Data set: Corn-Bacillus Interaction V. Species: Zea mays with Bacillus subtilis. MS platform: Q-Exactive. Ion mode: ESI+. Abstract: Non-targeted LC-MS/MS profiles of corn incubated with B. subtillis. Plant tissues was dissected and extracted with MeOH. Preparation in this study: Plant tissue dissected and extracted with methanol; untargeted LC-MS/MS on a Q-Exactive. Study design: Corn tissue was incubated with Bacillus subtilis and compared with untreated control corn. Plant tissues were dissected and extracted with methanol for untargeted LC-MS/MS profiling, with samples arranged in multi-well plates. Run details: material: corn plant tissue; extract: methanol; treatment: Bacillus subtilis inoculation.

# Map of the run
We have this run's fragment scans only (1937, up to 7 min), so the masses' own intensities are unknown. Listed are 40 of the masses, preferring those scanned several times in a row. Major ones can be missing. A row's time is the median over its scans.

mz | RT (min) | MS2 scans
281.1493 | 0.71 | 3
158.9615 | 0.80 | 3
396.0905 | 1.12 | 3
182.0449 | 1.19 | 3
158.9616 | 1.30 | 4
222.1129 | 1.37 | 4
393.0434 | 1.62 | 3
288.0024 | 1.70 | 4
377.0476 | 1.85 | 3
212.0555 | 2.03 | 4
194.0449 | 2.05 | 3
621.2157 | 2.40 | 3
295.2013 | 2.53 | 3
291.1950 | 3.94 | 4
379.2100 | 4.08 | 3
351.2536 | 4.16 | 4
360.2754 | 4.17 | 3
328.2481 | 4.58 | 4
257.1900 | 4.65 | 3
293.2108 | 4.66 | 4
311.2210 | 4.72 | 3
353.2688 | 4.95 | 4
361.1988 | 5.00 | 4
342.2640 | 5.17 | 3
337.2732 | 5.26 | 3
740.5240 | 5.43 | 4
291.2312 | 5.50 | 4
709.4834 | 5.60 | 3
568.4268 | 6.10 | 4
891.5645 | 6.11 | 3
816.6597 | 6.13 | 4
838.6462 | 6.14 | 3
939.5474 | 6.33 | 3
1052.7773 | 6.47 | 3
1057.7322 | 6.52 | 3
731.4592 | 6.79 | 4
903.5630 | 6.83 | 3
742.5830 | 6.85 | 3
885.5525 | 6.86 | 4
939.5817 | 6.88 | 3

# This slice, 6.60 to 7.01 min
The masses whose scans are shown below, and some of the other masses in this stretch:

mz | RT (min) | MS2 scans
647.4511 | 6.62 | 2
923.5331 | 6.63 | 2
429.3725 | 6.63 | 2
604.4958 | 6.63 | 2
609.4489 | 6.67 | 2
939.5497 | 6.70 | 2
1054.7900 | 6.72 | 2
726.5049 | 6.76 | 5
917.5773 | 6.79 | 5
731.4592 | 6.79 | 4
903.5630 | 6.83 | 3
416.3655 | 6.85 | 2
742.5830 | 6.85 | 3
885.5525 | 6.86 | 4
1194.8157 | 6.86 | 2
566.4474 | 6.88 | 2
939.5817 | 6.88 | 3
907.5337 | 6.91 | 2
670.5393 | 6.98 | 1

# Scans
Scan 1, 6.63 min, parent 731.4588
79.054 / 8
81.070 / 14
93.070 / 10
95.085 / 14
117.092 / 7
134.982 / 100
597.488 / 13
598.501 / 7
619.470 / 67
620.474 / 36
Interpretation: Likely formula C40H69O8P ([M+Na]+, ion C40H69NaO8P+). A better scan would help confirm this.
Annotated peaks: 79.054 C6H7+; 81.070 C6H9+; 93.070 C7H9+; 95.085 C7H11+; 117.092 C6H13O2+; 134.982 CH5NaO4P+

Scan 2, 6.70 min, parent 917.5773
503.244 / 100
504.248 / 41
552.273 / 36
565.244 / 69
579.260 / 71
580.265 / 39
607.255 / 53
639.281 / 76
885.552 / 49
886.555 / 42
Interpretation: Tentative composition C56H77N4O7+.
Ranked candidates for C56H76N4O7 [M+H]+: C=Cc1c(C)c2cc3nc(c4c5nc(cc6[nH]c(cc1[nH]2)c(C)c6CC)C(C)=C5C(=O)OC4(OC)C(=O)OC)C(CCC(=O)OCC=C(C)CCCC(C)CCCC(C)CCCC(C)C)C3C: 0.26; C=Cc1c2[nH]c(c1C)C=C1N=C(C(=C(O)C(=O)OC)C3=NC(=CC4=NC(=C2)C(C)=C4CC)C(C)=C3C(=O)OC)C(CCC(=O)OCC=C(C)CCCC(C)CCCC(C)CCCC(C)C)C1C: 0.04; none of these: 0.70
Annotated peaks: 565.244 C33H33N4O5+; 579.260 C34H35N4O5+; 580.265 C34H36N4O5+•; 607.255 C35H35N4O6+; 639.281 C36H39N4O7+; 885.552 C55H73N4O6+ loss of CH4O

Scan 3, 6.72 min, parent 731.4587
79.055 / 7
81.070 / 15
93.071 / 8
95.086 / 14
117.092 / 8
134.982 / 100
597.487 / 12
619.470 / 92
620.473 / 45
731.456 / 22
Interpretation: Small ions: 95.086 C7H11+, 93.071 C7H9+, 81.070 C6H9+, 79.055 C6H7+. Formula: undetermined. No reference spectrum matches.

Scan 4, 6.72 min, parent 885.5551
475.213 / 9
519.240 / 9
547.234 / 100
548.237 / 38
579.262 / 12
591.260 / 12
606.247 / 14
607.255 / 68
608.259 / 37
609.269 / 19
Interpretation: Likely formula C55H72N4O6 ([M+H]+, ion C55H73N4O6+).
Annotated peaks: 519.240 C32H31N4O3+; 547.234 C33H31N4O4+; 579.262 C34H35N4O5+; 591.260 C35H35N4O5+; 606.247 C35H34N4O6+•; 607.255 C35H35N4O6+; 608.259 C35H36N4O6+•; 609.269 C35H37N4O6+

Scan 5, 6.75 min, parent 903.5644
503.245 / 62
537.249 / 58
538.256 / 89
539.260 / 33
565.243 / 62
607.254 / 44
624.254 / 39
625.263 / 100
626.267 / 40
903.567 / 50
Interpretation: Tentative composition C55H75N4O7+.
Ranked candidates for C55H74N4O7 [M+H]+: C=Cc1c(C)c2cc3nc(c4c5nc(cc6[nH]c(cc1[nH]2)c(C)c6CC)C(C)=C5C(=O)OC4(O)C(=O)OC)C(CCC(=O)OCC=C(C)CCCC(C)CCCC(C)CCCC(C)C)C3C: 0.26; CCC1=C(C)C2=NC1=CC1=C(C)C3=C(O)C(O)(C(=O)OC)C(=C4NC(=CC5=NC(=C2)C(C(C)=O)=C5C)C(C)C4CCC(=O)OCC=C(C)CCCC(C)CCCC(C)CCCC(C)C)C3=N1: 0.13; none of these: 0.61
Annotated peaks: 537.249 C32H33N4O4+; 565.243 C33H33N4O5+; 607.254 C35H35N4O6+; 624.254 C35H36N4O7+•; 625.263 C35H37N4O7+; 903.567 precursor

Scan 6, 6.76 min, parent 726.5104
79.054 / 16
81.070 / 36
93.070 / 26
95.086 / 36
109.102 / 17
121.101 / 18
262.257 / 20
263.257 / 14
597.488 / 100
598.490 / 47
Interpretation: Tentatively CCC=CCC=CCC=CCCCCCCCC(=O)OC(COC(=O)CCCCCCCC=CCC=CCCCCC)COP(=O)(O)OC or a related isomer (C40H69O8P, [M+NH4]+).
Annotated peaks: 79.054 C6H7+; 81.070 C6H9+; 93.070 C7H9+; 95.086 C7H11+; 121.101 C9H13+

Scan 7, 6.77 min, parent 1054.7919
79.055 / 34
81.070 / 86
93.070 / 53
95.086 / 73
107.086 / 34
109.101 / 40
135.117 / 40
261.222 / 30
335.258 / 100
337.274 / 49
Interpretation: Small ions: 135.117 C10H15+, 109.101 C8H13+, 107.086 C8H11+, 95.086 C7H11+, 93.070 C7H9+, 81.070 C6H9+, 79.055 C6H7+. Formula: undetermined. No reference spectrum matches.

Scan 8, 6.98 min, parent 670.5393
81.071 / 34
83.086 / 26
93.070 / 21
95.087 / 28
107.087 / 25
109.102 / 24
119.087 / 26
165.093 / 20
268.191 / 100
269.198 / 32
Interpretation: Tentative composition C42H72NO5+.
Annotated peaks: 81.071 C6H9+; 83.086 C6H11+; 93.070 C7H9+; 95.087 C7H11+; 107.087 C8H11+; 109.102 C8H13+; 268.191 C15H26NO3+

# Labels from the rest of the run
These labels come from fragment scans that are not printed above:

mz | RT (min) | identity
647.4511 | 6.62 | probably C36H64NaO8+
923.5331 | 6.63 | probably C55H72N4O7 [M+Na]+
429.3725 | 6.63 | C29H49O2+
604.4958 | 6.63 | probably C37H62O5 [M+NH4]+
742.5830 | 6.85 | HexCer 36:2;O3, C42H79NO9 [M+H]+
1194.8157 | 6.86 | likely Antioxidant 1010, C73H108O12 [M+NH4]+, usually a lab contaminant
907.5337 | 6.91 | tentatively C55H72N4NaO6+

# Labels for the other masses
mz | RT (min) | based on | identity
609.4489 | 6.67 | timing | probably [M+Na]+ of the molecule that gives 604.4958 (C37H62O5)
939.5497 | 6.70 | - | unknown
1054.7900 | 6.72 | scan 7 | unknown
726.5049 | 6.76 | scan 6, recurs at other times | tentatively CCC=CCC=CCC=CCCCCCCCC(=O)OC(COC(=O)CCCCCCCC=CCC=CCCCCC)COP(=O)(O)OC or an isomer, C40H69O8P [M+NH4]+ (perhaps background, or a peak's tail)
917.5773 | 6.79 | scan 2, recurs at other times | tentatively C56H77N4O7+ (perhaps background, or a peak's tail)
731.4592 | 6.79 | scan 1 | probably C40H69O8P [M+Na]+
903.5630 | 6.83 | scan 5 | tentatively C55H75N4O7+
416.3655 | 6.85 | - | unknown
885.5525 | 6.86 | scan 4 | probably C55H72N4O6 [M+H]+
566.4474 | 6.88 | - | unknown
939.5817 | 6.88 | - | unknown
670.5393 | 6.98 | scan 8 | tentatively C42H72NO5+

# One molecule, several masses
- At 6.63 min, 2 masses probably come from one molecule, C37H62O5: 604.4958 [M+NH4]+ and 609.4489 [M+Na]+.